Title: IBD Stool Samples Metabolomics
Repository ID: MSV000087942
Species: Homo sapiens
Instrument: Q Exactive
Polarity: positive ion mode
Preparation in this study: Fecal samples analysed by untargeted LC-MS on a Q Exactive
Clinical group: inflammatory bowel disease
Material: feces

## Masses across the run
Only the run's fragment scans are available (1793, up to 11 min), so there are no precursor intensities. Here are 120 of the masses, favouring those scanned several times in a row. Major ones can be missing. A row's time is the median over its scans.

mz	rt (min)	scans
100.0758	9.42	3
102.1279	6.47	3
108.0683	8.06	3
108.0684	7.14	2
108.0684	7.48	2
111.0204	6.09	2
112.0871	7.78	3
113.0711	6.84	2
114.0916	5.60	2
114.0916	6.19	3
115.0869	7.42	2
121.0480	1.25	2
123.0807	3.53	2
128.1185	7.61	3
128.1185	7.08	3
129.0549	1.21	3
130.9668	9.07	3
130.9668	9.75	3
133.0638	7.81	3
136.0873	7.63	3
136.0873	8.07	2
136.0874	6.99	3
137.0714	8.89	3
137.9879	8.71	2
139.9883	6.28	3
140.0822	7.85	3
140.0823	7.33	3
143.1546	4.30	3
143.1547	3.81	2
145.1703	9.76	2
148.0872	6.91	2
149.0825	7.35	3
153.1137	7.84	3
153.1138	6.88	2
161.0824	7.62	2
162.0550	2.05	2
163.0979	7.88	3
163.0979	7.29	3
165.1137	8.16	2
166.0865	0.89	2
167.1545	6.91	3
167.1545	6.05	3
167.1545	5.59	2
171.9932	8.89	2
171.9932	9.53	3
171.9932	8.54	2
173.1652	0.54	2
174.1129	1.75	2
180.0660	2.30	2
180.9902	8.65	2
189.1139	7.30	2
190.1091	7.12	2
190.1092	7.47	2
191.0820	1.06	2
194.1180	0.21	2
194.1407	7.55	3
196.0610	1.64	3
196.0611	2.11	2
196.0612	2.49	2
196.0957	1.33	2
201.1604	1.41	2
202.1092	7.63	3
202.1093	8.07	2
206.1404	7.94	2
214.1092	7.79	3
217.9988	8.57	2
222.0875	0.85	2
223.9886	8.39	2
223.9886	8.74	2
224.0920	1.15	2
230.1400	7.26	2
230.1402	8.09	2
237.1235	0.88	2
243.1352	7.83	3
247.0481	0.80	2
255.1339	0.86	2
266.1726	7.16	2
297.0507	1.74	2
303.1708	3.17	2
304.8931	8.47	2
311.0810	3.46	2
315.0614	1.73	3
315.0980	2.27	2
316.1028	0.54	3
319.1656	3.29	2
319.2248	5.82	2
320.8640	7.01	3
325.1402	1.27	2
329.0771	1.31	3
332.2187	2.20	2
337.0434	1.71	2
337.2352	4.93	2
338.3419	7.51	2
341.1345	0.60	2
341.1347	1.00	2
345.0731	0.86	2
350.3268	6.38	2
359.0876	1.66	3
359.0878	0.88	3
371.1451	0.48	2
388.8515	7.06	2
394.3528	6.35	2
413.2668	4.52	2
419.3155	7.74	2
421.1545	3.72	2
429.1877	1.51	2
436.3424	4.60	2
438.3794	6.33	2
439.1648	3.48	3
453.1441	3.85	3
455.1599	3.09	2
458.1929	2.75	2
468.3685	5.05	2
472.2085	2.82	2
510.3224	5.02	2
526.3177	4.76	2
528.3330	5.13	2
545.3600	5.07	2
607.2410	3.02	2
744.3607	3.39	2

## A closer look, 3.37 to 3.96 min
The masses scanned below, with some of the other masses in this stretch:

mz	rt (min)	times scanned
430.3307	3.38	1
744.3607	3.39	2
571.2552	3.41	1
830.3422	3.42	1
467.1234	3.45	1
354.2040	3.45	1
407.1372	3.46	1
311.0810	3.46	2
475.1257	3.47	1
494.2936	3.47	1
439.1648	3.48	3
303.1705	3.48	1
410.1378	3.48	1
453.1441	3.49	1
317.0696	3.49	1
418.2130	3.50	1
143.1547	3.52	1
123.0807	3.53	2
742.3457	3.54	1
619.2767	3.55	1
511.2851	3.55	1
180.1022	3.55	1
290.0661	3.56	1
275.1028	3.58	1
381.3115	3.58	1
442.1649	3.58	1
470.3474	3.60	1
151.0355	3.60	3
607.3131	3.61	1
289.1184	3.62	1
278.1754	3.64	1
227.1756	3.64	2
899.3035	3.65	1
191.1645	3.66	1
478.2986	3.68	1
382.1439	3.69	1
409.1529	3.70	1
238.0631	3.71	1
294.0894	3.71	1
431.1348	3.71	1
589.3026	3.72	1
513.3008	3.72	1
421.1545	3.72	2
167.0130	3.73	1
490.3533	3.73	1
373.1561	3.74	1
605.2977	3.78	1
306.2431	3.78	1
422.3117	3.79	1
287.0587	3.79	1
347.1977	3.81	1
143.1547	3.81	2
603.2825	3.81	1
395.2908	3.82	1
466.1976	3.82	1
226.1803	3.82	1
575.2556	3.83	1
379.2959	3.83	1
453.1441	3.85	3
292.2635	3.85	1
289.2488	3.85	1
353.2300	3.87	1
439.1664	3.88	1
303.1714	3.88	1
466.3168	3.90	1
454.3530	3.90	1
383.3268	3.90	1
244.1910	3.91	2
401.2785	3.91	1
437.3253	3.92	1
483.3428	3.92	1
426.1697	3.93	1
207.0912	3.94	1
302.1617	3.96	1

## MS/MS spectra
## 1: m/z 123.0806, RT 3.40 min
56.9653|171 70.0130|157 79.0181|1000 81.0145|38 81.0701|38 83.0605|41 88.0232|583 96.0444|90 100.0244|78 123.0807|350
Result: C8H11O+; most likely C8H10O as [M+H]+. No structure assigned.
Fragment ions:
- 123.0807 C8H11O+ precursor
- 79.0181 C5H3O+ (C3H8 lost)

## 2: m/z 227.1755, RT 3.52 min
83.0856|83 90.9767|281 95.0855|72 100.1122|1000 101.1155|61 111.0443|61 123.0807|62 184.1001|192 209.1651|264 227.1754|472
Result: Composition C12H23N2O2+; not identified further.
Fragment ions:
- 227.1754 C12H23N2O2+ precursor
- 209.1651 C12H21N2O+ (H2O lost)
- 123.0807 C8H11O+ (C4H12N2O lost)
- 111.0443 C6H7O2+ (C6H16N2 lost)
- 100.1122 C6H14N+ (C6H9NO2 lost)
- 95.0855 C7H11+ (C5H12N2O2 lost)
- 83.0856 C6H11+ (C6H12N2O2 lost)

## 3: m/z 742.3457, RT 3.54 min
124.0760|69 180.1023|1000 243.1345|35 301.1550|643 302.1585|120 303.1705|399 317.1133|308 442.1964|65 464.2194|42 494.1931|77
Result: By mass alone: 124.0760 C7H10NO+.

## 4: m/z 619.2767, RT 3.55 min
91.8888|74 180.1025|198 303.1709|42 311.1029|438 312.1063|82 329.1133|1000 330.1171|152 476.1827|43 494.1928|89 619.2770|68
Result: C33H39N4O8+; most likely C33H38N4O8 as [M+H]+. No structure assigned. Likely class: Tetrapyrroles and derivatives.
Fragment ions:
- 619.2770 C33H39N4O8+ precursor
- 494.1928 C26H28N3O7+ (C7H11NO lost)
- 476.1827 C26H26N3O6+ (C7H13NO2 lost)
- 329.1133 C17H17N2O5+
- 311.1029 C17H15N2O4+
- 303.1709 C17H23N2O3+
- 180.1025 C10H14NO2+

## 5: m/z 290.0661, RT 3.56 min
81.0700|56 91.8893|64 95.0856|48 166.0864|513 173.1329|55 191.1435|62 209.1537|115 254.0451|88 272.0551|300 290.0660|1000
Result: Tentative composition C14H12NO6+.

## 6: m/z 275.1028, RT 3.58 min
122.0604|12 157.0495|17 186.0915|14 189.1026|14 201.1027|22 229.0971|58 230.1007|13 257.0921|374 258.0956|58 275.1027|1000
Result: C14H15N2O4+; most likely C14H14N2O4 as [M+H]+. No structure assigned. Likely class: Pyridines and derivatives.
Fragment ions:
- 275.1027 C14H15N2O4+ precursor
- 257.0921 C14H13N2O3+ (H2O lost)
- 229.0971 C13H13N2O2+ (CH2O2 lost)
- 201.1027 C12H13N2O+ (C2H2O3 lost)
- 157.0495 C7H9O4+ (C7H6N2 lost)

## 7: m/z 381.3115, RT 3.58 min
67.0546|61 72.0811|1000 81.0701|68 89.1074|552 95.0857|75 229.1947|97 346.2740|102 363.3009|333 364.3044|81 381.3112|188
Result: C22H41N2O3+; most likely C22H40N2O3 as [M+H]+. No structure assigned.
Fragment ions:
- 381.3112 C22H41N2O3+ precursor
- 363.3009 C22H39N2O2+ (H2O lost)
- 346.2740 C22H36NO2+ (H2O + NH3 lost)
- 95.0857 C7H11+
- 89.1074 C4H13N2+
- 81.0701 C6H9+
- 72.0811 C4H10N+
- 67.0546 C5H7+
Candidates for C22H40N2O3 [M+H]+, with the chance of each:
- CCCCCC(O)C=CC1CCC(=O)C1CCCCC(=O)NCCCCN (in silico) 0.11
- other 0.89

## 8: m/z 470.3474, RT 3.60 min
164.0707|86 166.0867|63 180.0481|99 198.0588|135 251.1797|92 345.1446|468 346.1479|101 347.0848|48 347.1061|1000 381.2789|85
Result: Tentative composition C26H48NO6+. Much of the strong signal is not assigned to this ion.

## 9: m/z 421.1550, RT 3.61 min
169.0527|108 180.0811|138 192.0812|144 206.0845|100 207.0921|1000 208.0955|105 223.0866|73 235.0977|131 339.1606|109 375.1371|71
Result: Level 2: Losartan Carboxaldehyde | C22H21ClN6O | [M+H]+ | CCCCc1nc(Cl)c(C=O)n1Cc1ccc(-c2ccccc2-c2nn[nH]n2)cc1. Belongs to Organoheterocyclic compounds > Azoles.
Fragment ions:
- 339.1606 C22H19N4+ (H3ClN2O lost)
- 235.0977 C14H11N4+ (piece *Cc1ccc(-c2ccccc2-c2nn[nH]n2)cc1)
- 207.0921 C14H11N2+
- 192.0812 C14H10N+
- 180.0811 C13H10N+
- 169.0527 C8H10ClN2+

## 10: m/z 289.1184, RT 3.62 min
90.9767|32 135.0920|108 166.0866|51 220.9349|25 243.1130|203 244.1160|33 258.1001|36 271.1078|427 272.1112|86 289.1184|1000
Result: C15H17N2O4+; most likely C15H16N2O4 as [M+H]+. No structure assigned. Likely class: Organooxygen compounds.
Fragment ions:
- 289.1184 C15H17N2O4+ precursor
- 271.1078 C15H15N2O3+ (H2O lost)
- 243.1130 C14H15N2O2+ (CH2O2 lost)
- 166.0866 C9H12NO2+ (C6H5NO2 lost)
- 135.0920 C8H11N2+ (C7H6O4 lost)

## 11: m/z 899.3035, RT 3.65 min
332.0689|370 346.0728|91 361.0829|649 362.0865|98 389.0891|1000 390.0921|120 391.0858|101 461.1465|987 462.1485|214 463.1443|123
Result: Tentatively CC(O)CCc1nc(Cl)c(CO)n1Cc1ccc(-c2ccccc2-c2nn[nH]n2)cc1 or a related isomer (C22H23ClN6O2, [2M+Na]+). Another ion of the same compound would help confirm this.

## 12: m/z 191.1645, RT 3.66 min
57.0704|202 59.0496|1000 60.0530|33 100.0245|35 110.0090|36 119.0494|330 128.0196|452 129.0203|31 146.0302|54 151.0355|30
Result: C10H23O3+; most likely C10H22O3 as [M+H]+. No structure assigned. Likely class: Organooxygen compounds.
Fragment ions:
- 59.0496 C3H7O+ (C7H16O2 lost)
- 57.0704 C4H9+ (C6H14O3 lost)
Candidates for C10H22O3 [M+H]+, with the chance of each:
- 1-(1-butoxypropan-2-yloxy)propan-2-ol, CCCCOCC(C)OCC(C)O 0.27
- 2-(2-butoxypropoxy)propan-1-ol, CCCCOC(C)COC(C)CO 0.05
- 3-(3-butoxypropoxy)propan-1-ol, CCCCOCCCOCCCO (in silico) 0.03
- 1-(2-butoxypropoxy)propan-2-ol, CCCCOC(C)COCC(C)O 0.03
- other 0.62

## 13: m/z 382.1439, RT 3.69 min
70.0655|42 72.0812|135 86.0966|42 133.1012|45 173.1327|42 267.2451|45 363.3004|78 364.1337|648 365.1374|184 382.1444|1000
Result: Ranked ion formulas (unconfirmed): C17H24N3O5S+, score 0.68. Top candidate: [M+H]+ of C17H23N3O5S. Under C17H24N3O5S+: fragments: 364.1337 C17H22N3O4S+, 173.1327 C13H17+, 133.1012 C10H13+, 86.0966 C5H12N+, 72.0812 C4H10N+, 70.0655 C4H8N+. Losses from the precursor: H2O to 364.1337.

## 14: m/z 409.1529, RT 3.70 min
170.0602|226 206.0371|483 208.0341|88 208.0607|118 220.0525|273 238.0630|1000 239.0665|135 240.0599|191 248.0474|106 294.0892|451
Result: [M+H]+ of C20H25ClN2O5: amlodipine, CCOC(=O)C1=C(COCCN)NC(C)=C(C(=O)OC)C1c1ccccc1Cl.
Fragment ions:
- 294.0892 C15H17ClNO3+ (C5H9NO2 lost)
- 248.0474 C13H11ClNO2+ (C7H15NO3 lost)
- 238.0630 C12H13ClNO2+ (C8H13NO3 lost)
- 220.0525 C12H11ClNO+ (C8H15NO4 lost)
- 208.0607 C10H10NO4+
- 206.0371 C11H9ClNO+
- 170.0602 C11H8NO+
Candidates for C20H25ClN2O5 [M+H]+, with the chance of each:
- amlodipine, CCOC(=O)C1=C(COCCN)NC(C)=C(C(=O)OC)C1c1ccccc1Cl 0.99
- other 0.01

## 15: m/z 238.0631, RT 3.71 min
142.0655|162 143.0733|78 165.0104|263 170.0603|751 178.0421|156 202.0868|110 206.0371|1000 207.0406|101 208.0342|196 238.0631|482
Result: C12H13ClNO2+; most likely C12H12ClNO2 as [M+H]+. No structure assigned.
Fragment ions:
- 238.0631 C12H13ClNO2+ precursor
- 206.0371 C11H9ClNO+ (CH4O lost)
- 202.0868 C12H12NO2+ (HCl lost)
- 178.0421 C10H9ClN+ (C2H4O2 lost)
- 170.0603 C11H8NO+
- 165.0104 C9H6ClO+ (C3H7NO lost)
- 142.0655 C10H8N+ (C2H5ClO2 lost)

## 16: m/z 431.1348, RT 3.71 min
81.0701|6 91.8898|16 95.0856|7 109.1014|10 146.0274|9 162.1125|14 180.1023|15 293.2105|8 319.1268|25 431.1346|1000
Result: Elutes with scan 14, and the two masses fit one molecule, C20H25ClN2O5, as [M+H]+ there and [M+Na]+ here. [M+Na]+ of C20H25ClN2O5: amlodipine, CCOC(=O)C1=C(COCCN)NC(C)=C(C(=O)OC)C1c1ccccc1Cl. Another ion of the same compound would help confirm this.
Fragment ions:
- 431.1346 C20H25ClN2NaO5+ precursor
- 319.1268 C14H20N2NaO5+ (C6H5Cl lost)
- 180.1023 C10H14NO2+
- 162.1125 C7H16NO3+
- 109.1014 C8H13+
- 95.0856 C7H11+
- 81.0701 C6H9+

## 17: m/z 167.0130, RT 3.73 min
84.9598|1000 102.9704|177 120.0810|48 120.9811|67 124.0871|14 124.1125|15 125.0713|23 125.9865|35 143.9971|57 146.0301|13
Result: Likely inorganic or metal-containing ion.

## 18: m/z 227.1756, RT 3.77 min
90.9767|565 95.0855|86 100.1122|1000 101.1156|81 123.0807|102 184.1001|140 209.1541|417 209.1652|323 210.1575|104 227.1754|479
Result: Composition C12H23N2O2+; not identified further.
Fragment ions:
- 227.1754 C12H23N2O2+ precursor
- 209.1652 C12H21N2O+ (H2O lost)
- 123.0807 C8H11O+ (C4H12N2O lost)
- 100.1122 C6H14N+ (C6H9NO2 lost)
- 95.0855 C7H11+ (C5H12N2O2 lost)

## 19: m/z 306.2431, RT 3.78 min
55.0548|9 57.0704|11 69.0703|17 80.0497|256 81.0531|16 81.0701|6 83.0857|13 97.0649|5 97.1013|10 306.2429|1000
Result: Composition C19H32NO2+; not identified further.
Fragment ions:
- 306.2429 C19H32NO2+ precursor
- 83.0857 C6H11+
- 80.0497 C5H6N+
- 69.0703 C5H9+
- 57.0704 C4H9+

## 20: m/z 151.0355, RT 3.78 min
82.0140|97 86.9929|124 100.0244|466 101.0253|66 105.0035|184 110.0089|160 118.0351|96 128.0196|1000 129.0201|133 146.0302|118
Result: Probably not a sample metabolite as such: magnesium adduct ion, MgC5H7N2O2+.

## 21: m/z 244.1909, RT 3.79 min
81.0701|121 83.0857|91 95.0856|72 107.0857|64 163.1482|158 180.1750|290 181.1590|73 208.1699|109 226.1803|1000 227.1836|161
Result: C13H26NO3+; most likely C13H25NO3 as [M+H]+. No structure assigned. Likely class: Fatty Acyls.
Fragment ions:
- 226.1803 C13H24NO2+ (H2O lost)
- 208.1699 C13H22NO+ (2 H2O lost)
- 181.1590 C12H21O+ (CH5NO2 lost)
- 180.1750 C12H22N+ (CH2O2 + H2O lost)
- 163.1482 C12H19+
- 107.0857 C8H11+
- 95.0856 C7H11+ (C6H15NO3 lost)
- 83.0857 C6H11+ (C7H15NO3 lost)
- 81.0701 C6H9+ (C7H17NO3 lost)
Candidates for C13H25NO3 [M+H]+, with the chance of each:
- 13-amino-13-oxotridecanoic acid, NC(=O)CCCCCCCCCCCC(=O)O (in silico) 0.21
- other 0.79

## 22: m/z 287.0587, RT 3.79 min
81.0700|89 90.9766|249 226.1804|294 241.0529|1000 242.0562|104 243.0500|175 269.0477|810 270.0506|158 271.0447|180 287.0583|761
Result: Composition C15H12ClN2O2+; not identified further.
Fragment ions:
- 287.0583 C15H12ClN2O2+ precursor
- 269.0477 C15H10ClN2O+ (H2O lost)
- 241.0529 C14H10ClN2+ (CH2O2 lost)

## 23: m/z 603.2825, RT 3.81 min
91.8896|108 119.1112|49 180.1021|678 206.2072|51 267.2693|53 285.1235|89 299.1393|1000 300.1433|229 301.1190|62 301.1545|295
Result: Composition C33H39N4O7+; not identified further. Likely class: Tetrapyrroles and derivatives.
Fragment ions:
- 301.1545 C17H21N2O3+
- 301.1190 C16H17N2O4+
- 299.1393 C17H19N2O3+
- 285.1235 C16H17N2O3+
- 180.1021 C10H14NO2+

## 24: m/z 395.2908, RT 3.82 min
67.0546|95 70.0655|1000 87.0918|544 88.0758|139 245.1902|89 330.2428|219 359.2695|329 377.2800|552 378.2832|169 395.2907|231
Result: C22H39N2O4+; most likely C22H38N2O4 as [M+H]+. No structure assigned.
Fragment ions:
- 395.2907 C22H39N2O4+ precursor
- 377.2800 C22H37N2O3+ (H2O lost)
- 359.2695 C22H35N2O2+ (2 H2O lost)
- 330.2428 C21H32NO2+
- 245.1902 C17H25O+ (C5H14N2O3 lost)
- 88.0758 C4H10NO+
- 87.0918 C4H11N2+
- 70.0655 C4H8N+
- 67.0546 C5H7+

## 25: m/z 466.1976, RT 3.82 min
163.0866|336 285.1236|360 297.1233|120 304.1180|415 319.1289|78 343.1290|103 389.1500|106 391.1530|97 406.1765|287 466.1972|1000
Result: C25H28N3O6+; most likely C25H27N3O6 as [M+H]+. No structure assigned. Likely class: Tetrapyrroles and derivatives.
Fragment ions:
- 466.1972 C25H28N3O6+ precursor
- 406.1765 C23H24N3O4+ (C2H4O2 lost)
- 389.1500 C23H21N2O4+ (C2H7NO2 lost)
- 343.1290 C18H19N2O5+ (C7H9NO lost)
- 319.1289 C16H19N2O5+ (C9H9NO lost)
- 304.1180 C16H18NO5+ (C9H10N2O lost)
- 297.1233 C17H17N2O3+ (C8H11NO3 lost)
- 285.1236 C16H17N2O3+ (C9H11NO3 lost)
- 163.0866 C9H11N2O+
Candidates for C25H27N3O6 [M+H]+, with the chance of each:
- Uroerythrin, C=CC1=C(C)C(=O)N=C1C=c1[nH]c(=Cc2[nH]c(O)c(C)c2CCC(=O)O)c(CCC(=O)O)c1C 0.29
- C=CC1=C(C)C(=Cc2[nH]c(C=C3NC(=O)C(C)=C3CCC(=O)O)c(CCC(=O)O)c2C)NC1=O 0.25
- other 0.46

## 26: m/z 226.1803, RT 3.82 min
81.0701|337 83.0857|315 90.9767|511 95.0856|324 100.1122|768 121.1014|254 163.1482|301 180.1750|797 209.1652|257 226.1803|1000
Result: Composition C13H24NO2+; not identified further.
Fragment ions:
- 226.1803 C13H24NO2+ precursor
- 180.1750 C12H22N+ (CH2O2 lost)
- 163.1482 C12H19+ (CH5NO2 lost)
- 121.1014 C9H13+ (C4H11NO2 lost)
- 100.1122 C6H14N+ (C7H10O2 lost)
- 95.0856 C7H11+ (C6H13NO2 lost)
- 83.0857 C6H11+ (C7H13NO2 lost)
- 81.0701 C6H9+ (C7H15NO2 lost)
Candidates, with the chance of each:
- 13-amino-13-oxotridecanoic acid, NC(=O)CCCCCCCCCCCC(=O)O as [M+H-H2O]+ (in silico) 0.09
- azacyclotetradecane-2,14-dione, O=C1CCCCCCCCCCCC(=O)N1 as [M+H]+ 0.03
- 12-(methylamino)-12-oxododecanoic acid, CNC(=O)CCCCCCCCCCC(=O)O as [M+H-H2O]+ 0.03
- other 0.85

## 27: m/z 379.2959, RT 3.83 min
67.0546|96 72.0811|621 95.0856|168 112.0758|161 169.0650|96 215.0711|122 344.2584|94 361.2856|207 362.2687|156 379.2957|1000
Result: C22H39N2O3+; most likely C22H38N2O3 as [M+H]+. No structure assigned.
Fragment ions:
- 379.2957 C22H39N2O3+ precursor
- 362.2687 C22H36NO3+ (NH3 lost)
- 361.2856 C22H37N2O2+ (H2O lost)
- 344.2584 C22H34NO2+ (H2O + NH3 lost)
- 169.0650 C12H9O+
- 112.0758 C6H10NO+
- 95.0856 C7H11+
- 72.0811 C4H10N+
- 67.0546 C5H7+

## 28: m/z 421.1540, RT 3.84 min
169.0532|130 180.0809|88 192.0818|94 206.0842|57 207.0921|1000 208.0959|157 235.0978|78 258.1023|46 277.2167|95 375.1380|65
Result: Comes out with scan 11, and together they fit one molecule, C22H23ClN6O2, as [2M+Na]+ there and [M+H-H2O]+ here. Without that clue: [M+H]+ of C22H21ClN6O; probably Losartan Carboxaldehyde, CCCCc1nc(Cl)c(C=O)n1Cc1ccc(-c2ccccc2-c2nn[nH]n2)cc1 or a near isomer. Likely class: Azoles.
Fragment ions:
- 258.1023 C17H12N3+ (C5H10ClN3O lost)
- 235.0978 C14H11N4+ (C8H11ClN2O lost)
- 207.0921 C14H11N2+
- 192.0818 C14H10N+
- 180.0809 C13H10N+
- 169.0532 C8H10ClN2+
Candidates for C22H21ClN6O [M+H]+, with the chance of each:
- Losartan Carboxaldehyde, CCCCc1nc(Cl)c(C=O)n1Cc1ccc(-c2ccccc2-c2nn[nH]n2)cc1 0.43
- other 0.57

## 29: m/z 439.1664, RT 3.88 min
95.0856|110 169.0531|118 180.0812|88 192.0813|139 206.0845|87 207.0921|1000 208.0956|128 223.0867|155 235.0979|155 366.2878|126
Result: Tentative composition C22H24ClN6O2+.
Fragment ions:
- 235.0979 C14H11N4+
- 223.0867 C14H11N2O+
- 207.0921 C14H11N2+
- 192.0813 C14H10N+
- 180.0812 C13H10N+
- 169.0531 C8H10ClN2+
- 95.0856 C7H11+
Candidates for C22H23ClN6O2 [M+H]+, with the chance of each:
- CC(O)CCc1nc(Cl)c(CO)n1Cc1ccc(-c2ccccc2-c2nn[nH]n2)cc1 0.07
- CCCCc1nc(Cl)c(C(O)O)n1Cc1ccc(-c2ccccc2-c2nn[nH]n2)cc1 0.03
- other 0.90

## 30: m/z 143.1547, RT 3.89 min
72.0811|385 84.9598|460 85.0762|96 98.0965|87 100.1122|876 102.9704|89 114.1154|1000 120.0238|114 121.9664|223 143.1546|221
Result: C8H19N2+; most likely C8H18N2 as [M+H]+. No structure assigned.
Fragment ions:
- 143.1546 C8H19N2+ precursor
- 100.1122 C6H14N+ (C2H5N lost)
- 98.0965 C6H12N+ (C2H7N lost)
- 85.0762 C4H9N2+ (C4H10 lost)
- 72.0811 C4H10N+ (C4H9N lost)

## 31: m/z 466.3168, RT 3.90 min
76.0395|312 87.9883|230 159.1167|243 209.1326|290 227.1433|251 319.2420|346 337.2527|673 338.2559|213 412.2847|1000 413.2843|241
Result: C26H43NO6, [M+H]+: glycocholic acid or an isomer (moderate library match). C1(O)CC2C(C(O)CC3CC(O)CCC32C)C2CCC(C(C)CCC(=O)NCC(=O)O)C12C. (Lipids and lipid-like molecules > Steroids and steroid derivatives).
Fragment ions:
- 412.2847 C26H38NO3+ (3 H2O lost)
- 337.2527 C24H33O+
- 319.2420 C24H31+
- 227.1433 C16H19O+
- 209.1326 C16H17+
- 159.1167 C12H15+
- 76.0395 C2H6NO2+

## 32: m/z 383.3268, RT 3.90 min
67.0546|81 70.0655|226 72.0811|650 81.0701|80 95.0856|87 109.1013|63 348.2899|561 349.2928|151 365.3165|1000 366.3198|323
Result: C22H43N2O3+; most likely C22H42N2O3 as [M+H]+. No structure assigned.
Fragment ions:
- 365.3165 C22H41N2O2+ (H2O lost)
- 348.2899 C22H38NO2+ (H2O + NH3 lost)
- 109.1013 C8H13+
- 95.0856 C7H11+
- 81.0701 C6H9+
- 72.0811 C4H10N+
- 70.0655 C4H8N+
- 67.0546 C5H7+

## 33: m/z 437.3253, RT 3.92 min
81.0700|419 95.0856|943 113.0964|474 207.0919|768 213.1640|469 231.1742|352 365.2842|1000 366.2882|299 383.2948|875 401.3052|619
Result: C26H45O5+; most likely C26H44O5 as [M+H]+. No structure assigned. Likely class: Steroids and steroid derivatives.
Fragment ions:
- 401.3052 C26H41O3+ (2 H2O lost)
- 383.2948 C26H39O2+ (3 H2O lost)
- 365.2842 C26H37O+
- 231.1742 C16H23O+
- 213.1640 C16H21+
- 113.0964 C7H13O+
- 95.0856 C7H11+
- 81.0700 C6H9+

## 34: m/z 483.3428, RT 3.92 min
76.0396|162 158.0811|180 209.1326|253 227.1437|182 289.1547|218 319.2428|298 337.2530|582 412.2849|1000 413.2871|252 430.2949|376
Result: Comes out with scan 31, and together they fit one molecule, C26H43NO6, as [M+H]+ there and [M+NH4]+ here. [M+NH4]+ of C26H43NO6. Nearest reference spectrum glycocholic acid, CC(CCC(=O)NCC(=O)O)C1CCC2C3C(O)CC4CC(O)CCC4(C)C3CC(O)C12C; the fit is partial, so an isomer is as likely. Class: Lipids and lipid-like molecules > Steroids and steroid derivatives.
Fragment ions:
- 430.2949 C26H40NO4+ (2 H2O + NH3 lost)
- 412.2849 C26H38NO3+
- 337.2530 C24H33O+
- 319.2428 C24H31+
- 227.1437 C16H19O+
- 209.1326 C16H17+
- 158.0811 C7H12NO3+
- 76.0396 C2H6NO2+

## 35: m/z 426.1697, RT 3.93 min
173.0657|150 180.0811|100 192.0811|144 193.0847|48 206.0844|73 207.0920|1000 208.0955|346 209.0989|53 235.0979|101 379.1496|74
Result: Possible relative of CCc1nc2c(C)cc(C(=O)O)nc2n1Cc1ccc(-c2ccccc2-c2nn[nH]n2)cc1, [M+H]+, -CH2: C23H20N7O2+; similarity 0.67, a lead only.

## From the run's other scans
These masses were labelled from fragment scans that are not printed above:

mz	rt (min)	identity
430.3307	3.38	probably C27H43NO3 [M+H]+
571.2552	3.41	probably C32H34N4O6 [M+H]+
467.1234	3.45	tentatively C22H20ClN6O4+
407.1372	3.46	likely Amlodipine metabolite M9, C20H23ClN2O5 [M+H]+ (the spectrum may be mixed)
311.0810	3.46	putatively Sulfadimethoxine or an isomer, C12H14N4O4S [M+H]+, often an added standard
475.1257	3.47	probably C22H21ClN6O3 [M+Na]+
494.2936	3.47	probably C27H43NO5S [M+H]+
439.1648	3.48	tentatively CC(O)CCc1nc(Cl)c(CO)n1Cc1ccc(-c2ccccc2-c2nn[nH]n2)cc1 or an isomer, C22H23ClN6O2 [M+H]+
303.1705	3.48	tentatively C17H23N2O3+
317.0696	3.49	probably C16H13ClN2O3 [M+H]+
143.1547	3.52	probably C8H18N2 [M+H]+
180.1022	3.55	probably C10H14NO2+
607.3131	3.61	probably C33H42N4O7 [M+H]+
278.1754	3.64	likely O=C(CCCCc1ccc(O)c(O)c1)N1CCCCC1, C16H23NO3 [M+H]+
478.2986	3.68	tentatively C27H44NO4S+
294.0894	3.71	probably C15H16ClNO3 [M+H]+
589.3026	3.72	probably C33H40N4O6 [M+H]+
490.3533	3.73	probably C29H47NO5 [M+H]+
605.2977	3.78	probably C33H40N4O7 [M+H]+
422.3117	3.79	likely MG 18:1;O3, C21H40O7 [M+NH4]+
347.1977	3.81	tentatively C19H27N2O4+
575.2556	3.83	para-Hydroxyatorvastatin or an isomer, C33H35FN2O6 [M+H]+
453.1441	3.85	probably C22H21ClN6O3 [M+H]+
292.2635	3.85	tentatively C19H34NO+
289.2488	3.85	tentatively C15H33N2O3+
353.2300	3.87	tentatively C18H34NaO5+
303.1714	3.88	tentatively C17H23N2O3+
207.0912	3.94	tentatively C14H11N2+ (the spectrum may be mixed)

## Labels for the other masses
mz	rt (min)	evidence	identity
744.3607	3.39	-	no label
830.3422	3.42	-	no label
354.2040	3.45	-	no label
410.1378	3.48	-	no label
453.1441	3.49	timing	probably [M+H]+ of the molecule that gives 475.1257 (C22H21ClN6O3)
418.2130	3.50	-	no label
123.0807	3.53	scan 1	probably C8H10O [M+H]+
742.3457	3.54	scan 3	no label
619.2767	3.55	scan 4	probably C33H38N4O8 [M+H]+
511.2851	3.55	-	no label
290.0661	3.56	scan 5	tentatively C14H12NO6+
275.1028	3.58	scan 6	probably C14H14N2O4 [M+H]+
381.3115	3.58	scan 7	probably C22H40N2O3 [M+H]+
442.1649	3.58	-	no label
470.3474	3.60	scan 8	tentatively C26H48NO6+ (the spectrum may be mixed)
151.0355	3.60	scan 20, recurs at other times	probably a magnesium adduct ion (perhaps background, or a peak's tail)
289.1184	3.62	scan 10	probably C15H16N2O4 [M+H]+
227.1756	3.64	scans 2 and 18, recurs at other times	C12H23N2O2+ (perhaps background, or a peak's tail)
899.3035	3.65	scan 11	tentatively CC(O)CCc1nc(Cl)c(CO)n1Cc1ccc(-c2ccccc2-c2nn[nH]n2)cc1 or an isomer, C22H23ClN6O2 [2M+Na]+
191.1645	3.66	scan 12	probably C10H22O3 [M+H]+
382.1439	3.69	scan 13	no label
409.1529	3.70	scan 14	amlodipine, C20H25ClN2O5 [M+H]+
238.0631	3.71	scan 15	probably C12H12ClNO2 [M+H]+
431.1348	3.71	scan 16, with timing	probably [M+Na]+ of the molecule that gives 409.1529 (amlodipine)
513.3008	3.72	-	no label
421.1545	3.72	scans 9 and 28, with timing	putatively Losartan Carboxaldehyde, C22H21ClN6O [M+H]+, though it may just be [M+H-H2O]+ of the molecule that gives 899.3035 (C22H23ClN6O2)
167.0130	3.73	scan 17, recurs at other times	probably an inorganic or metal-containing ion (perhaps background, or a peak's tail)
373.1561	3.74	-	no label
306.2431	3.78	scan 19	C19H32NO2+
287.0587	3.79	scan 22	C15H12ClN2O2+
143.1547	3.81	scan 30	probably C8H18N2 [M+H]+
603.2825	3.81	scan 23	C33H39N4O7+
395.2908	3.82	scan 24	probably C22H38N2O4 [M+H]+
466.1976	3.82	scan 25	probably C25H27N3O6 [M+H]+
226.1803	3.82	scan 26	C13H24NO2+
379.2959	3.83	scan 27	probably C22H38N2O3 [M+H]+
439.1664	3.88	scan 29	tentatively C22H24ClN6O2+
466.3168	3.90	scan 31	tentatively glycocholic acid or an isomer, C26H43NO6 [M+H]+
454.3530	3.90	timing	probably [M+NH4]+ of the molecule that gives 437.3253 (C26H44O5)
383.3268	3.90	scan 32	probably C22H42N2O3 [M+H]+
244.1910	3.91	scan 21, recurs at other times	probably C13H25NO3 [M+H]+ (perhaps background, or a peak's tail)
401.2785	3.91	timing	probably [M+Na]+ of the molecule that gives 379.2959 (C22H38N2O3)
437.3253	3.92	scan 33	probably C26H44O5 [M+H]+
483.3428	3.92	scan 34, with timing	probably [M+NH4]+ of the molecule that gives 466.3168 (tentatively glycocholic acid or an isomer)
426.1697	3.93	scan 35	no label
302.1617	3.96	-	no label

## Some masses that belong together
- At 3.47 min, 2 masses probably come from one molecule, C22H21ClN6O3: 475.1257 [M+Na]+ and 453.1441 [M+H]+.
- At 3.70 min, 2 masses probably come from one molecule, amlodipine (C20H25ClN2O5): 409.1529 [M+H]+ and 431.1348 [M+Na]+.
- At 3.83 min, 2 masses probably come from one molecule, C22H38N2O3: 379.2959 [M+H]+ and 401.2785 [M+Na]+.
- At 3.90 min, 2 masses probably come from one molecule, tentatively glycocholic acid or an isomer (C26H43NO6): 466.3168 [M+H]+ and 483.3428 [M+NH4]+.
- At 3.92 min, 2 masses probably come from one molecule, C26H44O5: 437.3253 [M+H]+ and 454.3530 [M+NH4]+.